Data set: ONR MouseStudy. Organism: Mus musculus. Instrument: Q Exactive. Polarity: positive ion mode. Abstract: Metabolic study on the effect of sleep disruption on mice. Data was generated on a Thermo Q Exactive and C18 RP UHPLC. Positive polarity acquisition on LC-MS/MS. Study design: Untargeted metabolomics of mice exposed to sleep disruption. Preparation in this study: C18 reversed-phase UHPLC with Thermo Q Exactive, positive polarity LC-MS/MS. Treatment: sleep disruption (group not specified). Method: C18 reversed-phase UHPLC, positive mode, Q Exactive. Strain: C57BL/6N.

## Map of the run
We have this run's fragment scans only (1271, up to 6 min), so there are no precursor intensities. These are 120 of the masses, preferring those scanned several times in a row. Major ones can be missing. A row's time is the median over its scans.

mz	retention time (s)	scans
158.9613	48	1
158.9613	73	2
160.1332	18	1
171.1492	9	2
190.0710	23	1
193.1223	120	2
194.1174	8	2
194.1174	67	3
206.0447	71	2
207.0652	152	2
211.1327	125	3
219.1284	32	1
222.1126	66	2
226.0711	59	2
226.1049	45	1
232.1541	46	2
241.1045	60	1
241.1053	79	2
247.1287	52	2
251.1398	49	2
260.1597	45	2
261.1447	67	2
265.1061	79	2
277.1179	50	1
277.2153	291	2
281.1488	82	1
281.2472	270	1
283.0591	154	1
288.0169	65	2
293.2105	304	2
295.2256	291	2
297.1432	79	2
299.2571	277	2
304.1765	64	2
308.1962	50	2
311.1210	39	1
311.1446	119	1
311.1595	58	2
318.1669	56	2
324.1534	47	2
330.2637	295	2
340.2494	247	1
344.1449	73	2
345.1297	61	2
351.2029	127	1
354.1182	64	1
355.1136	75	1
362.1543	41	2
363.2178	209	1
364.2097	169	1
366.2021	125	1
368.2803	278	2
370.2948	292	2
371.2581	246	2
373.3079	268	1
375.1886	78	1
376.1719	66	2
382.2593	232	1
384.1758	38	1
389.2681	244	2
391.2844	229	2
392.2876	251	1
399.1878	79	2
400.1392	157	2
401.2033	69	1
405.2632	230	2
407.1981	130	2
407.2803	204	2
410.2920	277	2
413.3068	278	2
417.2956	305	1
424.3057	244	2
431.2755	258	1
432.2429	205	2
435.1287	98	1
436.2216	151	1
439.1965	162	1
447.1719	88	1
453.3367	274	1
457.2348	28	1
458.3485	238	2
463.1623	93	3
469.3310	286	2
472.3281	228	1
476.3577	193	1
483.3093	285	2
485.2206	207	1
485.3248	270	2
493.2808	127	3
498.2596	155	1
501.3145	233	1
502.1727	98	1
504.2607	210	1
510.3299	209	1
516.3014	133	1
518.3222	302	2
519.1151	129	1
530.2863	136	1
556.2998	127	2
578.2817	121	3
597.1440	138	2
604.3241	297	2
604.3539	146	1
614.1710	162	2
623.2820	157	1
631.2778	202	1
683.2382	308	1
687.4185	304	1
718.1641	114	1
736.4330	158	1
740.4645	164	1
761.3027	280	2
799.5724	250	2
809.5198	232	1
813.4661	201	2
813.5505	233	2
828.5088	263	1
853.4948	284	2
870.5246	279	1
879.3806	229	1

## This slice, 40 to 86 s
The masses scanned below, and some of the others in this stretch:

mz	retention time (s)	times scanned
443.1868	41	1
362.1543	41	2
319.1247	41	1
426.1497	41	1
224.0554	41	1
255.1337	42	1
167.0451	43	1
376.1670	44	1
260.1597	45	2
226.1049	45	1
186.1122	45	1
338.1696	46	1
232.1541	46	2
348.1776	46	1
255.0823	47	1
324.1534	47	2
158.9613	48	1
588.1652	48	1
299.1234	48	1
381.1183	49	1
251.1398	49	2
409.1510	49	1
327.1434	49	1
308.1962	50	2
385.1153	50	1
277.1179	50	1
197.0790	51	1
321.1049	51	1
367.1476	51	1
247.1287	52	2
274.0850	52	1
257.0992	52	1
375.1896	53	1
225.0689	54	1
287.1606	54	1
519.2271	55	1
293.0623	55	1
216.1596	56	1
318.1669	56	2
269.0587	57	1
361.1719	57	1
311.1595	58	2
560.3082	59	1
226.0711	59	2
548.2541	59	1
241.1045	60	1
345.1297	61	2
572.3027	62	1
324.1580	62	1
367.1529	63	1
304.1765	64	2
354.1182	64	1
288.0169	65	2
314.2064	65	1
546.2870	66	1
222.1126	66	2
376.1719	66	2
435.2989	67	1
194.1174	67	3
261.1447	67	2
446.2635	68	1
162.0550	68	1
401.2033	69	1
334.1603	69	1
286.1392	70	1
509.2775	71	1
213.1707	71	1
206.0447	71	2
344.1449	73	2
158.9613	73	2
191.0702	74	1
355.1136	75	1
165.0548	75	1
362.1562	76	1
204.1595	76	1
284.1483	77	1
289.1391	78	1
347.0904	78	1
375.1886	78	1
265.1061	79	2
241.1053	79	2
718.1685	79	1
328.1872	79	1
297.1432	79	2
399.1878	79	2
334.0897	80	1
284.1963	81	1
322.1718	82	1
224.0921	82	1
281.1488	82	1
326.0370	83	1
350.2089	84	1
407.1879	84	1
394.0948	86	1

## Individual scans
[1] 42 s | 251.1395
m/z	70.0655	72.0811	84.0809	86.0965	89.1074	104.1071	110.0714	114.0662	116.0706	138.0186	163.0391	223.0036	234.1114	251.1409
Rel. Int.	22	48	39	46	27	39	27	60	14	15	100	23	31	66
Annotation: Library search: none. No formula scored well. Small ions: 116.0706 C5H10NO2+, 104.1071 C5H14NO+, 89.1074 C4H13N2+, 86.0965 C5H12N+, 84.0809 C5H10N+, 72.0811 C4H10N+, 70.0655 C4H8N+. Commonly read as 104.1071 (choline), 86.0965 (leucine or isoleucine immonium), 84.0809 (lysine or pipecolate immonium), though other structures fit.

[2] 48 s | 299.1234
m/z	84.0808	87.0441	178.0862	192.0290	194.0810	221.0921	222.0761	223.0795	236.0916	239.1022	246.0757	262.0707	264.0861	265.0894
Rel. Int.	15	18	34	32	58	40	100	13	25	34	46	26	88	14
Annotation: Tentative composition C13H19N2O6+. This scan alone may not settle the call.
Peaks:
- 84.0808 = C5H10N+
- 87.0441 = C4H7O2+
- 178.0862 = C10H12NO2+ loss of C3H7NO4
- 194.0810 = C10H12NO3+ loss of C3H7NO3
- 221.0921 = C11H13N2O3+ loss of C2H6O3
- 222.0761 = C11H12NO4+ loss of C2H7NO2
- 236.0916 = C12H14NO4+ loss of CH5NO2
- 239.1022 = C11H15N2O4+ loss of C2H4O2
- 246.0757 = C13H12NO4+ loss of 2 H2O + NH3
- 264.0861 = C13H14NO5+ loss of H2O + NH3

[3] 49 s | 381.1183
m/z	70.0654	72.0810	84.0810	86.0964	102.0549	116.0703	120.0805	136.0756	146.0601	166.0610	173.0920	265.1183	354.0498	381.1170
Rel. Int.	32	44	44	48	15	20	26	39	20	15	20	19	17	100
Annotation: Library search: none. Ranked ion formulas (unconfirmed): C19H17N4O5+, score 0.18. Small ions: 173.0920 C7H13N2O3+, 120.0805 C8H10N+, 116.0703 C5H10NO2+, 102.0549 C4H8NO2+, 86.0964 C5H12N+, 84.0810 C5H10N+, 72.0810 C4H10N+, 70.0654 C4H8N+. Commonly read as 120.0805 (phenylalanine immonium), 86.0964 (leucine or isoleucine immonium), 84.0810 (lysine or pipecolate immonium), though other structures fit.

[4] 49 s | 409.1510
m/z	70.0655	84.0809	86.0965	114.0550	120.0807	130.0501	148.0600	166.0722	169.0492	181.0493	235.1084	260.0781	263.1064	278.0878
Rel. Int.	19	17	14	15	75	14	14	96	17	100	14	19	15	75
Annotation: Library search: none. No formula scored well. Small ions: 130.0501 C5H8NO3+, 120.0807 C8H10N+, 114.0550 C5H8NO2+, 86.0965 C5H12N+, 84.0809 C5H10N+, 70.0655 C4H8N+. Commonly read as 120.0807 (phenylalanine immonium), 84.0809 (lysine or pipecolate immonium), 70.0655 (proline immonium), though other structures fit.

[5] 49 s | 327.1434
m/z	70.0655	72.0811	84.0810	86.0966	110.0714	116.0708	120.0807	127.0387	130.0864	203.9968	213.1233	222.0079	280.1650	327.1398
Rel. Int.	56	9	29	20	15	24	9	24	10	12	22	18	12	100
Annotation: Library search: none. No formula scored well. Small ions: 130.0864 C6H12NO2+, 120.0807 C8H10N+, 116.0708 C5H10NO2+, 86.0966 C5H12N+, 84.0810 C5H10N+, 72.0811 C4H10N+, 70.0655 C4H8N+. Commonly read as 120.0807 (phenylalanine immonium), 86.0966 (leucine or isoleucine immonium), 84.0810 (lysine or pipecolate immonium), though other structures fit.

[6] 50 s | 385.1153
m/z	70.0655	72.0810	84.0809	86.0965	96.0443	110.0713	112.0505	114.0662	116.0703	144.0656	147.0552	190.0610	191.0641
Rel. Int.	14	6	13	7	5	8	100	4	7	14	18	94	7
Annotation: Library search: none. No formula scored well. Small ions: 144.0656 C6H10NO3+, 116.0703 C5H10NO2+, 86.0965 C5H12N+, 84.0809 C5H10N+, 72.0810 C4H10N+, 70.0655 C4H8N+.

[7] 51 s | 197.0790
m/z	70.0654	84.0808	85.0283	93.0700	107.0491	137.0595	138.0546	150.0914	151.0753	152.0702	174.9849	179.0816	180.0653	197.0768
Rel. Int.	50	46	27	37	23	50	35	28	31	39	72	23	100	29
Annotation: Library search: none. No formula scored well. Small ions: 93.0700 C7H9+, 85.0283 C4H5O2+.

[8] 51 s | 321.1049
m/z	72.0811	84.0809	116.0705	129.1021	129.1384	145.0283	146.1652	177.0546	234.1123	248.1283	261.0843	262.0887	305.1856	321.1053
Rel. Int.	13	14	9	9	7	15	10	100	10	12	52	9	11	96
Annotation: Tentative composition C13H18N2NaO6+. This ion alone may not settle the call.
Peaks:
- 72.0811 = C4H10N+
- 84.0809 = C5H10N+
- 116.0705 = C5H10NO2+
- 129.1021 = C6H13N2O+ loss of C7H5NaO5
- 145.0283 = C9H5O2+
- 177.0546 = C10H9O3+ loss of C3H9N2NaO3
- 234.1123 = C13H16NO3+ loss of H2NNaO3
- 261.0843 = C11H14N2NaO4+ loss of C2H4O2
- 321.1053 = C13H18N2NaO6+ (precursor)

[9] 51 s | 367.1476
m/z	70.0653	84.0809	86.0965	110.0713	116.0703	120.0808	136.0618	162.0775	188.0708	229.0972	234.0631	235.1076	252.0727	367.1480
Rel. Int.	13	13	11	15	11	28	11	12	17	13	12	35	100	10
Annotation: Ion C17H23N2O7+, likely [M+H]+ of C17H22N2O7; structure open.
Peaks:
- 70.0653 = C4H8N+
- 84.0809 = C5H10N+
- 86.0965 = C5H12N+
- 116.0703 = C5H10NO2+
- 120.0808 = C8H10N+
- 188.0708 = C11H10NO2+ loss of C6H13NO5
- 229.0972 = C13H13N2O2+ loss of C4H10O5
- 234.0631 = C11H10N2O4+•
- 235.1076 = C12H15N2O3+ loss of C5H8O4
- 252.0727 = C11H12N2O5+•
- 367.1480 = C17H23N2O7+ (precursor)

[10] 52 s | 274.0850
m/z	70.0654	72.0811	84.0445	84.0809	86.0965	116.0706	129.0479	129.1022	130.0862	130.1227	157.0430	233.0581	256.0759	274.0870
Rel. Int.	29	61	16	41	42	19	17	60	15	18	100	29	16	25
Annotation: Tentative composition C18H12NO2+. This scan alone may not settle the call.

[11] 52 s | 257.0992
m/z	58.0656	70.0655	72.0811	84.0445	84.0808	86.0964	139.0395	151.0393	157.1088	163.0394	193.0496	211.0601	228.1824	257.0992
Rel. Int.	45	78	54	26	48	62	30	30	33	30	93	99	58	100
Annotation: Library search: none. No formula scored well. Small ions: 86.0964 C5H12N+, 84.0808 C5H10N+, 84.0445 C4H6NO+. Commonly read as 86.0964 (leucine or isoleucine immonium), 84.0808 (lysine or pipecolate immonium), 84.0445 (glutamate or glutamine fragment), though other structures fit.

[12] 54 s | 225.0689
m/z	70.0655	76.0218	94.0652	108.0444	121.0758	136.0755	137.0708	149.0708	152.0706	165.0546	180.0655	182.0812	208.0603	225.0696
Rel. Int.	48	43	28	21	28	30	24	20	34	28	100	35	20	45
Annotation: Ion C10H13N2O2S+, likely [M+H]+ of C10H12N2O2S; structure open. This scan alone may not settle the call.
Peaks:
- 70.0655 = C4H8N+ loss of C6H5NO2S
- 76.0218 = C2H6NS+ loss of C8H7NO2
- 94.0652 = C6H8N+ loss of C4H5NO2S
- 108.0444 = C6H6NO+ loss of C4H7NOS
- 121.0758 = C7H9N2+ loss of C3H4O2S
- 136.0755 = C8H10NO+ loss of C2H3NOS
- 137.0708 = C7H9N2O+ loss of C3H4OS
- 149.0708 = C8H9N2O+ loss of C2H4OS
- 152.0706 = C8H10NO2+ loss of C2H3NS
- 225.0696 = C10H13N2O2S+ (precursor)

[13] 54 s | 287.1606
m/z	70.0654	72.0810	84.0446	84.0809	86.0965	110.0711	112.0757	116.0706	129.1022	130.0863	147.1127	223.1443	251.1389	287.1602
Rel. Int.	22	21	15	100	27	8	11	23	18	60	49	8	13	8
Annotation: Ion C13H23N2O5+, likely [M+H]+ of C13H22N2O5; structure open. Class: Carboxylic acids and derivatives.
Peaks:
- 70.0654 = C4H8N+
- 72.0810 = C4H10N+
- 84.0446 = C4H6NO+
- 84.0809 = C5H10N+
- 86.0965 = C5H12N+
- 112.0757 = C6H10NO+ loss of C7H13NO4
- 116.0706 = C5H10NO2+ loss of C8H13NO3
- 129.1022 = C6H13N2O+ loss of C7H10O4
- 130.0863 = C6H12NO2+ loss of C7H11NO3
- 147.1127 = C6H15N2O2+ loss of C7H8O3
- 223.1443 = C12H19N2O2+ loss of CH2O2 + H2O
- 251.1389 = C13H19N2O3+ loss of 2 H2O
- 287.1602 = C13H23N2O5+ (precursor)

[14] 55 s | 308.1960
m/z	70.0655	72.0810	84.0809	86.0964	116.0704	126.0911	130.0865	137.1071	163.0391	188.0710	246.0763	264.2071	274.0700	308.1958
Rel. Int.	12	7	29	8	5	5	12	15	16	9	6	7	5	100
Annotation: Tentative composition C16H26N3O3+. This scan alone may not settle the call.
Peaks:
- 70.0655 = C4H8N+
- 72.0810 = C4H10N+
- 84.0809 = C5H10N+
- 86.0964 = C5H12N+
- 116.0704 = C5H10NO2+ loss of C11H16N2O
- 126.0911 = C7H12NO+ loss of C9H14N2O2
- 130.0865 = C6H12NO2+ loss of C10H14N2O
- 137.1071 = C8H13N2+ loss of C8H13NO3
- 163.0391 = C9H7O3+ loss of C7H19N3
- 264.2071 = C15H26N3O+ loss of CO2
- 308.1958 = C16H26N3O3+ (precursor)

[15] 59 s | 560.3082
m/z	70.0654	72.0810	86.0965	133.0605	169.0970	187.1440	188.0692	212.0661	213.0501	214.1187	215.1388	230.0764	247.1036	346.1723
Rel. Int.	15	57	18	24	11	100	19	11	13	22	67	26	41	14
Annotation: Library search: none. No formula scored well. Small ions: 86.0965 C5H12N+, 72.0810 C4H10N+, 70.0654 C4H8N+. Commonly read as 86.0965 (leucine or isoleucine immonium), 70.0654 (proline immonium), though other structures fit.

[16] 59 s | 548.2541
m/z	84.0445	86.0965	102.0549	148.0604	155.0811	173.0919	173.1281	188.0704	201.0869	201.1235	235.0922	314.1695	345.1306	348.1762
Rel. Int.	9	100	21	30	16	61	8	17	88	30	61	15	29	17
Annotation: Ion C22H38N5O11+, likely [M+H]+ of C22H37N5O11; structure open.
Peaks:
- 84.0445 = C4H6NO+
- 86.0965 = C5H12N+
- 102.0549 = C4H8NO2+
- 148.0604 = C5H10NO4+
- 155.0811 = C7H11N2O2+
- 173.0919 = C7H13N2O3+
- 173.1281 = C8H17N2O2+
- 188.0704 = C11H10NO2+
- 201.0869 = C8H13N2O4+
- 201.1235 = C9H17N2O3+
- 235.0922 = C8H15N2O6+
- 314.1695 = C14H24N3O5+
- 345.1306 = C14H21N2O8+
- 348.1762 = C14H26N3O7+

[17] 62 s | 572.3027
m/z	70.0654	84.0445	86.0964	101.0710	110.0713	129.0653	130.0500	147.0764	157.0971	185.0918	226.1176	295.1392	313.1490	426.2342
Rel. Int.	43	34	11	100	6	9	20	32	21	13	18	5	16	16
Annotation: Ion C24H42N7O9+, likely [M+H]+ of C24H41N7O9; structure open.
Peaks:
- 70.0654 = C4H8N+
- 84.0445 = C4H6NO+
- 86.0964 = C5H12N+
- 101.0710 = C4H9N2O+
- 110.0713 = C5H8N3+
- 129.0653 = C5H9N2O2+
- 130.0500 = C5H8NO3+
- 147.0764 = C5H11N2O3+
- 157.0971 = C7H13N2O2+
- 185.0918 = C8H13N2O3+
- 226.1176 = C10H16N3O3+
- 426.2342 = C19H32N5O6+ loss of C5H10N2O3

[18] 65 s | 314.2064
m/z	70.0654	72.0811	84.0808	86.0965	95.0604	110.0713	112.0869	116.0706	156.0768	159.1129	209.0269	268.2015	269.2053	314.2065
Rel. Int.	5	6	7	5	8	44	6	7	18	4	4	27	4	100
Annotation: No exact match. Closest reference: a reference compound, CCCCCCCCC(=O)NC(Cc1c[nH]cn1)C(=O)O ([M+H]+ 296.1969), shifted by +18.0106 (+H2O). Ion formula C15H28N3O4+. Likely change: water added: a hydrated form, or a less dehydrated ion of the same compound. The scaffold is a hypothesis.
Peaks:
- 70.0654 = C4H8N+
- 72.0811 = C4H10N+
- 84.0808 = C5H10N+
- 86.0965 = C5H12N+
- 95.0604 = C5H7N2+
- 110.0713 = C5H8N3+
- 112.0869 = C5H10N3+
- 116.0706 = C5H10NO2+ loss of C10H18N2O2
- 156.0768 = C6H10N3O2+ loss of C9H18O2
- 268.2015 = C14H26N3O2+ loss of CH2O2
- 314.2065 = C15H28N3O4+ (precursor)

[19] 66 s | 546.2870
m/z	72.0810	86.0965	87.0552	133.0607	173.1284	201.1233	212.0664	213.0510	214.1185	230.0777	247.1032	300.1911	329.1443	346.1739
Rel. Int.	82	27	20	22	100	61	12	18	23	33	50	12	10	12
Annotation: Ion C22H40N7O9+, likely [M+H]+ of C22H39N7O9; structure open. This scan alone may not settle the call.
Peaks:
- 72.0810 = C4H10N+
- 86.0965 = C5H12N+
- 87.0552 = C3H7N2O+
- 133.0607 = C4H9N2O3+
- 173.1284 = C8H17N2O2+
- 201.1233 = C9H17N2O3+
- 212.0664 = C8H10N3O4+
- 214.1185 = C9H16N3O3+
- 247.1032 = C8H15N4O5+
- 300.1911 = C14H26N3O4+

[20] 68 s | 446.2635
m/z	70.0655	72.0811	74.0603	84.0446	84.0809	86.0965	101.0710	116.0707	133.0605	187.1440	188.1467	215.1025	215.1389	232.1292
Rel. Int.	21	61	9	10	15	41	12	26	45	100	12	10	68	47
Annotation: Ion C19H36N5O7+, likely [M+H]+ of C19H35N5O7; structure open. This scan alone may not settle the call.
Peaks:
- 70.0655 = C4H8N+
- 72.0811 = C4H10N+
- 74.0603 = C3H8NO+
- 84.0446 = C4H6NO+
- 84.0809 = C5H10N+
- 86.0965 = C5H12N+
- 101.0710 = C4H9N2O+
- 116.0707 = C5H10NO2+
- 133.0605 = C4H9N2O3+
- 187.1440 = C9H19N2O2+
- 215.1025 = C9H15N2O4+
- 215.1389 = C10H19N2O3+
- 232.1292 = C9H18N3O4+

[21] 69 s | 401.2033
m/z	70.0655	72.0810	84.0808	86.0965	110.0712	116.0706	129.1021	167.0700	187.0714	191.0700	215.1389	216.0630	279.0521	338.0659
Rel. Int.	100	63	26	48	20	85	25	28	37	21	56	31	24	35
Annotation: Ion C17H29N4O7+, likely [M+H]+ of C17H28N4O7; structure open.
Peaks:
- 70.0655 = C4H8N+
- 72.0810 = C4H10N+
- 84.0808 = C5H10N+
- 86.0965 = C5H12N+
- 110.0712 = C5H8N3+
- 116.0706 = C5H10NO2+
- 129.1021 = C6H13N2O+
- 167.0700 = C9H11O3+
- 187.0714 = C7H11N2O4+
- 191.0700 = C11H11O3+
- 215.1389 = C10H19N2O3+ loss of C7H10N2O4

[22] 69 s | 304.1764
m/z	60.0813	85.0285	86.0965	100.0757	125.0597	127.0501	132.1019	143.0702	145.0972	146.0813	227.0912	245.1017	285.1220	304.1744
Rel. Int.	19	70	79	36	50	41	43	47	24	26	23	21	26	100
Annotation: [M+H]+ of CAR 7:1;O2, C14H25NO6 (rule-based lipid annotation).
Peaks:
- 60.0813 = C3H10N+
- 85.0285 = C4H5O2+
- 86.0965 = C5H12N+
- 100.0757 = C5H10NO+
- 125.0597 = C7H9O2+ loss of C7H17NO4
- 132.1019 = C6H14NO2+ loss of C8H12O4
- 143.0702 = C7H11O3+ loss of C7H15NO3
- 146.0813 = C6H12NO3+ loss of C8H14O3
- 227.0912 = C11H15O5+
- 245.1017 = C11H17O6+ loss of C3H9N
- 304.1744 = C14H26NO6+ (precursor)

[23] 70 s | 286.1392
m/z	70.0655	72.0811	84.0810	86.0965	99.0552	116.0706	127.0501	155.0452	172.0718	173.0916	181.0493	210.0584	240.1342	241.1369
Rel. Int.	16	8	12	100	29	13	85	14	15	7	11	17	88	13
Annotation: Formula C12H19N3O5 ([M+H]+), rings plus double bonds: 5. No structure assigned.
Peaks:
- 70.0655 = C4H8N+
- 72.0811 = C4H10N+
- 84.0810 = C5H10N+
- 86.0965 = C5H12N+
- 99.0552 = C4H7N2O+ loss of C8H13NO4
- 116.0706 = C5H10NO2+ loss of C7H10N2O3
- 127.0501 = C5H7N2O2+ loss of C7H13NO3
- 155.0452 = C6H7N2O3+ loss of C6H13NO2
- 172.0718 = C6H10N3O3+ loss of C6H10O2
- 173.0916 = C7H13N2O3+ loss of C5H7NO2
- 181.0493 = C9H9O4+ loss of C3H11N3O
- 240.1342 = C11H18N3O3+ loss of CH2O2

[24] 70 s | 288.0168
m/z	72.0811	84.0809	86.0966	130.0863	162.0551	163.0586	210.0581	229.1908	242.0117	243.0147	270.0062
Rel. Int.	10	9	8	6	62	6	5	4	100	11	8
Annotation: Ion C10H10NO7S+, likely [M+H]+ of C10H9NO7S; structure open.
Possible structures for C10H9NO7S [M+H]+ (probability):
- O=C(O)CC1C(=O)Nc2ccc(OS(=O)(=O)O)cc21 (in silico) (0.11)
- something else (0.89)
Peaks:
- 162.0551 = C9H8NO2+ loss of CH2O5S
- 242.0117 = C9H8NO5S+ loss of CH2O2
- 270.0062 = C10H8NO6S+ loss of H2O

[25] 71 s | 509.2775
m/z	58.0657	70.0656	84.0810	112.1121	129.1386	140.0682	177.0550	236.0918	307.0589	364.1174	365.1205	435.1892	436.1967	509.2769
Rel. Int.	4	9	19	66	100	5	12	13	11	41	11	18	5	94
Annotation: Ion C28H37N4O5+, likely [M+H]+ of C28H36N4O5; structure open.
Peaks:
- 58.0657 = C3H8N+
- 70.0656 = C4H8N+
- 84.0810 = C5H10N+
- 112.1121 = C7H14N+
- 129.1386 = C7H17N2+
- 177.0550 = C10H9O3+
- 236.0918 = C12H14NO4+
- 364.1174 = C21H18NO5+ loss of C7H19N3
- 435.1892 = C25H27N2O5+ loss of C3H10N2
- 509.2769 = C28H37N4O5+ (precursor)

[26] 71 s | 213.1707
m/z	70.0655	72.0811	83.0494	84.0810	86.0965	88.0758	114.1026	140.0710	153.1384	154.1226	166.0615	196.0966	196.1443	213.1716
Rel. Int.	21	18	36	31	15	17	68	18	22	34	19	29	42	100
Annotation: Ion C10H21N4O+, likely [M+H]+ of C10H20N4O; structure open.
Possible structures for C10H20N4O [M+H]+ (probability):
- CC(C)=CC(=O)NCCCCNC(=N)N (in silico) (0.04)
- CC=C(C)C(=O)NCCCCNC(=N)N (in silico) (0.03)
- CCC=CC(=O)NCCCCNC(=N)N (in silico) (0.03)
- something else (0.90)
Peaks:
- 70.0655 = C4H8N+ loss of C6H13N3O
- 72.0811 = C4H10N+ loss of C6H11N3O
- 83.0494 = C5H7O+ loss of C5H14N4
- 84.0810 = C5H10N+ loss of C5H11N3O
- 86.0965 = C5H12N+ loss of C5H9N3O
- 88.0758 = C4H10NO+ loss of C6H11N3
- 114.1026 = C5H12N3+ loss of C5H9NO
- 153.1384 = C9H17N2+ loss of CH4N2O
- 154.1226 = C9H16NO+ loss of CH5N3
- 196.1443 = C10H18N3O+ loss of NH3
- 213.1716 = C10H21N4O+ (precursor)

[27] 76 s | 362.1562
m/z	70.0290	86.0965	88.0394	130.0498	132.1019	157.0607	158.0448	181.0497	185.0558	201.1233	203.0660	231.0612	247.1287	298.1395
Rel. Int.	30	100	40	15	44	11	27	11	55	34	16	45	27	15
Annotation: Ion C14H24N3O8+, likely [M+H]+ of C14H23N3O8; structure open.
Possible structures for C14H23N3O8 [M+H]+ (probability):
- Asp-Asp-Ile, CCC(C)C(NC(=O)C(CC(=O)O)NC(=O)C(N)CC(=O)O)C(=O)O (0.12)
- Asp-Asp-Leu, CC(C)CC(NC(=O)C(CC(=O)O)NC(=O)C(N)CC(=O)O)C(=O)O (0.11)
- something else (0.77)
Peaks:
- 70.0290 = C3H4NO+
- 86.0965 = C5H12N+
- 88.0394 = C3H6NO2+
- 130.0498 = C5H8NO3+
- 132.1019 = C6H14NO2+
- 157.0607 = C6H9N2O3+
- 158.0448 = C6H8NO4+
- 181.0497 = C9H9O4+ loss of C5H15N3O4
- 185.0558 = C7H9N2O4+ loss of C7H15NO4
- 201.1233 = C9H17N2O3+ loss of C5H7NO5
- 203.0660 = C7H11N2O5+ loss of C7H13NO3
- 231.0612 = C8H11N2O6+ loss of C6H13NO2
- 247.1287 = C10H19N2O5+ loss of C4H5NO3
- 298.1395 = C13H20N3O5+ loss of CH2O2 + H2O

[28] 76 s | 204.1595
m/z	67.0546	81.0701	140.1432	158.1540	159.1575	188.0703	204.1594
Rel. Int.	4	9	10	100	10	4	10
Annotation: Ion C10H22NO3+, likely [M+H]+ of C10H21NO3; structure open.
Possible structures for C10H21NO3 [M+H]+ (probability):
- NC(CCCCCCCCO)C(=O)O (in silico) (0.16)
- 2-amino-3-hydroxydecanoic acid, CCCCCCCC(O)C(N)C(=O)O (0.05)
- something else (0.79)
Peaks:
- 67.0546 = C5H7+
- 81.0701 = C6H9+
- 140.1432 = C9H18N+ loss of CH2O2 + H2O
- 158.1540 = C9H20NO+ loss of CH2O2
- 204.1594 = C10H22NO3+ (precursor)

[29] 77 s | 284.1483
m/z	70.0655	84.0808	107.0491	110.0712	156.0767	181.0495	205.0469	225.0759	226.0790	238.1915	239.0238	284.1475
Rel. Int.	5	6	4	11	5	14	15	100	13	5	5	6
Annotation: Ion C14H22NO5+, likely [M]+ of C14H22NO5; structure open.
Possible structures for C14H22NO5 [M]+ (probability):
- COc1cc(C(=O)OCC[N+](C)(C)C)cc(OC)c1O (in silico) (0.21)
- something else (0.79)
Peaks:
- 70.0655 = C4H8N+
- 84.0808 = C5H10N+
- 107.0491 = C7H7O+ loss of C7H15NO4
- 181.0495 = C9H9O4+ loss of C5H13NO
- 225.0759 = C11H13O5+ loss of C3H9N
- 284.1475 = C14H22NO5+ (precursor)

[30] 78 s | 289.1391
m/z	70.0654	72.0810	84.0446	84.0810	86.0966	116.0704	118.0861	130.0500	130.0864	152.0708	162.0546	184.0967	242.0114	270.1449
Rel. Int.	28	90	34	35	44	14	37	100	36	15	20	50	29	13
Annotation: Ion C12H21N2O6+, likely [M+H]+ of C12H20N2O6; structure open. This scan alone may not settle the call.
Possible structures for C12H20N2O6 [M+H]+ (probability):
- CC(=O)NC(CCC(=O)NC(C(=O)O)C(C)C)C(=O)O (in silico) (0.12)
- CCCC(NC(=O)CCC(NC(C)=O)C(=O)O)C(=O)O (0.04)
- CC(=O)NC(CCC(=O)O)C(=O)NC(C(=O)O)C(C)C (in silico) (0.03)
- something else (0.81)
Peaks:
- 70.0654 = C4H8N+
- 72.0810 = C4H10N+
- 84.0446 = C4H6NO+
- 84.0810 = C5H10N+
- 86.0966 = C5H12N+
- 116.0704 = C5H10NO2+ loss of C7H11NO4
- 118.0861 = C5H12NO2+ loss of C7H9NO4
- 130.0500 = C5H8NO3+ loss of C7H13NO3
- 130.0864 = C6H12NO2+ loss of C6H9NO4
- 152.0708 = C8H10NO2+ loss of C4H11NO4
- 162.0546 = C9H8NO2+
- 184.0967 = C9H14NO3+ loss of C3H7NO3

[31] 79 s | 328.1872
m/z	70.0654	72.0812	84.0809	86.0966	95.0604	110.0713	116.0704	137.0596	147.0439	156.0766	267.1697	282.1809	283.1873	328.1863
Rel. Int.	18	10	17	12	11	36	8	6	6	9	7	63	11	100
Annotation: Ion C15H26N3O5+, likely [M+H]+ of C15H25N3O5; structure open.
Possible structures for C15H25N3O5 [M+H]+ (probability):
- O=C(CCCCCCC(O)CO)NC(Cc1cnc[nH]1)C(=O)O (in silico) (0.11)
- something else (0.89)
Peaks:
- 70.0654 = C4H8N+
- 72.0812 = C4H10N+
- 84.0809 = C5H10N+
- 86.0966 = C5H12N+
- 95.0604 = C5H7N2+
- 110.0713 = C5H8N3+
- 116.0704 = C5H10NO2+
- 137.0596 = C8H9O2+ loss of C7H17N3O3
- 147.0439 = C9H7O2+
- 156.0766 = C6H10N3O2+ loss of C9H16O3
- 267.1697 = C14H23N2O3+ loss of CH3NO2
- 282.1809 = C14H24N3O3+ loss of CH2O2
- 328.1863 = C15H26N3O5+ (precursor)

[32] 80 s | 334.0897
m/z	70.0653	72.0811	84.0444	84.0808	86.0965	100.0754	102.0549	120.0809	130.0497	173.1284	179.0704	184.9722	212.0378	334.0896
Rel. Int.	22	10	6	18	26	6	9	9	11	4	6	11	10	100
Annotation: Ion C14H17NNaO7+, likely [M+Na]+ of C14H17NO7; structure open. This ion alone may not settle the call.
Peaks:
- 70.0653 = C4H8N+
- 72.0811 = C4H10N+
- 84.0444 = C4H6NO+
- 84.0808 = C5H10N+
- 86.0965 = C5H12N+
- 100.0754 = C5H10NO+
- 102.0549 = C4H8NO2+
- 120.0809 = C8H10N+
- 130.0497 = C5H8NO3+
- 179.0704 = C10H11O3+ loss of C4H6NNaO4
- 334.0896 = C14H17NNaO7+ (precursor)

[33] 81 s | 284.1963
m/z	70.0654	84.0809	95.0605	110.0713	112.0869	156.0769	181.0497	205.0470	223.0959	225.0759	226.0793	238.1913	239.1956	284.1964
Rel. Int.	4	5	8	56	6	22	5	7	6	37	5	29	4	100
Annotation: Ion C14H26N3O3+, likely [M+H]+ of C14H25N3O3; structure open.
Possible structures for C14H25N3O3 [M+H]+ (probability):
- CCCCCCCC(O)NC(Cc1cnc[nH]1)C(=O)O (in silico) (0.13)
- something else (0.87)
Peaks:
- 70.0654 = C4H8N+
- 84.0809 = C5H10N+
- 95.0605 = C5H7N2+ loss of C9H19NO3
- 110.0713 = C5H8N3+ loss of C9H18O3
- 112.0869 = C5H10N3+ loss of C9H16O3
- 156.0769 = C6H10N3O2+ loss of C8H16O
- 238.1913 = C13H24N3O+ loss of CH2O2
- 284.1964 = C14H26N3O3+ (precursor)

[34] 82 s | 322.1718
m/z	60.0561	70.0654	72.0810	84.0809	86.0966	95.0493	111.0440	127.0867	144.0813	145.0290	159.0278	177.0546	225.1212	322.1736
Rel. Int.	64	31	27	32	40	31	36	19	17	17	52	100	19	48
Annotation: Ion C14H25N3NaO4+, likely [M+Na]+ of C14H25N3O4; structure open. This scan alone may not settle the call.
Peaks:
- 70.0654 = C4H8N+
- 72.0810 = C4H10N+
- 84.0809 = C5H10N+
- 86.0966 = C5H12N+
- 95.0493 = C6H7O+
- 111.0440 = C6H7O2+
- 127.0867 = C6H11N2O+ loss of C8H14NNaO3
- 144.0813 = C10H10N+
- 145.0290 = C9H5O2+
- 159.0278 = C4H5N3O4+•
- 177.0546 = C10H9O3+
- 225.1212 = C9H18N2NaO3+ loss of C5H7NO
- 322.1736 = C14H25N3NaO4+ (precursor)

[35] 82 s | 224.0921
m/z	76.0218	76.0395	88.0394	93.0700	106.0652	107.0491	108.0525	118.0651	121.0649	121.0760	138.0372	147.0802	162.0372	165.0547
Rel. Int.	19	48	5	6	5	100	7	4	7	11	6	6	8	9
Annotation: Ion C11H14NO4+, likely [M+H]+ of C11H13NO4; structure open.
Possible structures for C11H13NO4 [M+H]+ (probability):
- 2-[3-(4-hydroxyphenyl)propanoylamino]acetic acid, O=C(O)CNC(=O)CCc1ccc(O)cc1 (0.53)
- something else (0.47)
Peaks:
- 76.0395 = C2H6NO2+ loss of C9H8O2
- 88.0394 = C3H6NO2+ loss of C8H8O2
- 93.0700 = C7H9+ loss of C4H5NO4
- 106.0652 = C7H8N+ loss of C4H6O4
- 107.0491 = C7H7O+ loss of C4H7NO3
- 118.0651 = C8H8N+ loss of C3H6O4
- 121.0649 = C8H9O+ loss of C3H5NO3
- 147.0802 = C10H11O+ loss of CH3NO3
- 165.0547 = C9H9O3+ loss of C2H5NO

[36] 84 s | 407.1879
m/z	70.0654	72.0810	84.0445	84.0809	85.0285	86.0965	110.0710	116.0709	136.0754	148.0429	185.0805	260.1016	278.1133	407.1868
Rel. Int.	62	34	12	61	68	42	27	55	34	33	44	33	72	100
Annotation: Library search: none. Ranked ion formulas (unconfirmed): C14H27N6O8+, score 0.16. Small ions: 116.0709 C5H10NO2+, 110.0710 C5H8N3+, 86.0965 C5H12N+, 85.0285 C4H5O2+, 84.0809 C5H10N+, 84.0445 C4H6NO+, 72.0810 C4H10N+, 70.0654 C4H8N+. Commonly read as 110.0710 (histidine immonium), 86.0965 (leucine or isoleucine immonium), 84.0809 (lysine or pipecolate immonium), though other structures fit.

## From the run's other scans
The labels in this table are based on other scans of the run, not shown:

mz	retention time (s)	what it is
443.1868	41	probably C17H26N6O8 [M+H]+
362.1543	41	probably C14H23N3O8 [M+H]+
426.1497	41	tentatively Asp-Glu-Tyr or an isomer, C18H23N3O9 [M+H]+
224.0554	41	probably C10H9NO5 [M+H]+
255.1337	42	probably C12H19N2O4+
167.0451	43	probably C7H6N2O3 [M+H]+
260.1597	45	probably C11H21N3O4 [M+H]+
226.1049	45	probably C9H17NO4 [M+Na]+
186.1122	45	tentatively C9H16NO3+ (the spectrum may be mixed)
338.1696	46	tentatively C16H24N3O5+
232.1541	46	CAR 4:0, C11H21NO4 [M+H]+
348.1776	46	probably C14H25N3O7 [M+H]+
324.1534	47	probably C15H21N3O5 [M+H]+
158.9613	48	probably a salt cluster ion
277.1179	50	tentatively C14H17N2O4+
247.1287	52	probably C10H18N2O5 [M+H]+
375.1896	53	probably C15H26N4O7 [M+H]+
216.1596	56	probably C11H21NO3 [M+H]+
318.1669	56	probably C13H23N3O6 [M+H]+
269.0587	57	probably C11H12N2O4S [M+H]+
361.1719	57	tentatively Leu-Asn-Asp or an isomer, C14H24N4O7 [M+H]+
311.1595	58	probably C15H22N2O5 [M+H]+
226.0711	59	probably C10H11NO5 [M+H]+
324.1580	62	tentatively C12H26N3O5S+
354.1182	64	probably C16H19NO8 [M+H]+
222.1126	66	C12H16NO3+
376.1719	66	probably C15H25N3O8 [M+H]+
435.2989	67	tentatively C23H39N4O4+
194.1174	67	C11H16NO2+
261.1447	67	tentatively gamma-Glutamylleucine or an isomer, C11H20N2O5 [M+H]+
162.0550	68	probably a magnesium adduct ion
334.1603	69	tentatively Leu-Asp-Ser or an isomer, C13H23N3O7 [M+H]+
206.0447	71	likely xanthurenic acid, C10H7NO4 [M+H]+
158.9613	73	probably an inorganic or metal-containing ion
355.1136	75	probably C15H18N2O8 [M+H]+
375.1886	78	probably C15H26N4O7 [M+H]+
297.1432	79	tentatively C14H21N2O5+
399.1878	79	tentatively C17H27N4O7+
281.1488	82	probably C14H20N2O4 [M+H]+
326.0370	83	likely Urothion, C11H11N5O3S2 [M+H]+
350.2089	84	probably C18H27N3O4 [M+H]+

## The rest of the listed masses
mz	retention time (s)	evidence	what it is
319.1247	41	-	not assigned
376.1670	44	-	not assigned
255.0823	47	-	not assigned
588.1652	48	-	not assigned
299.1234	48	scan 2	tentatively C13H19N2O6+
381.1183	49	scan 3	not assigned
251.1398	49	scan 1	not assigned
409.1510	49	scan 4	not assigned
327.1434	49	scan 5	not assigned
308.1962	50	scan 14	tentatively C16H26N3O3+
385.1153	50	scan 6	not assigned
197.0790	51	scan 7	not assigned
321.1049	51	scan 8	tentatively C13H18N2NaO6+
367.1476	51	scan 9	probably C17H22N2O7 [M+H]+
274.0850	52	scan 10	tentatively C18H12NO2+
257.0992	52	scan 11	not assigned
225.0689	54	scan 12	probably C10H12N2O2S [M+H]+
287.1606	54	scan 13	probably C13H22N2O5 [M+H]+
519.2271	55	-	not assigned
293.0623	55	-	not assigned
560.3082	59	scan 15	not assigned
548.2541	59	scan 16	probably C22H37N5O11 [M+H]+
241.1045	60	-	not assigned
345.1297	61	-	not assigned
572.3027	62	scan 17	probably C24H41N7O9 [M+H]+
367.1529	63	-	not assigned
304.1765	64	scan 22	CAR 7:1;O2, C14H25NO6 [M+H]+
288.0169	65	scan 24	probably C10H9NO7S [M+H]+
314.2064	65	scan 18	C15H28N3O4+
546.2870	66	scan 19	probably C22H39N7O9 [M+H]+
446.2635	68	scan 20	probably C19H35N5O7 [M+H]+
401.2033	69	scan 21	probably C17H28N4O7 [M+H]+
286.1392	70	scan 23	probably C12H19N3O5 [M+H]+
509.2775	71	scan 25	probably C28H36N4O5 [M+H]+
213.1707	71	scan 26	probably C10H20N4O [M+H]+
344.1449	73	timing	probably [M+H-H2O]+ of the molecule that gives 362.1562 (C14H23N3O8)
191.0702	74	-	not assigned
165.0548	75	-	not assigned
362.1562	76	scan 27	probably C14H23N3O8 [M+H]+
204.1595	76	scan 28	probably C10H21NO3 [M+H]+
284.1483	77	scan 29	probably C14H22NO5 [M]+
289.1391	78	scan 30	probably C12H20N2O6 [M+H]+
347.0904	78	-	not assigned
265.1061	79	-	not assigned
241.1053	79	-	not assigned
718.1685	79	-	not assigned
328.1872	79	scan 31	probably C15H25N3O5 [M+H]+
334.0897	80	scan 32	probably C14H17NO7 [M+Na]+
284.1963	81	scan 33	probably C14H25N3O3 [M+H]+
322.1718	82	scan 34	probably C14H25N3O4 [M+Na]+
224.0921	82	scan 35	probably C11H13NO4 [M+H]+
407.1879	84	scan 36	not assigned
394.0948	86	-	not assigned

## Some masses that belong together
- At 76 s, 2 masses probably come from one molecule, C14H23N3O8: 362.1562 [M+H]+ and 344.1449 [M+H-H2O]+.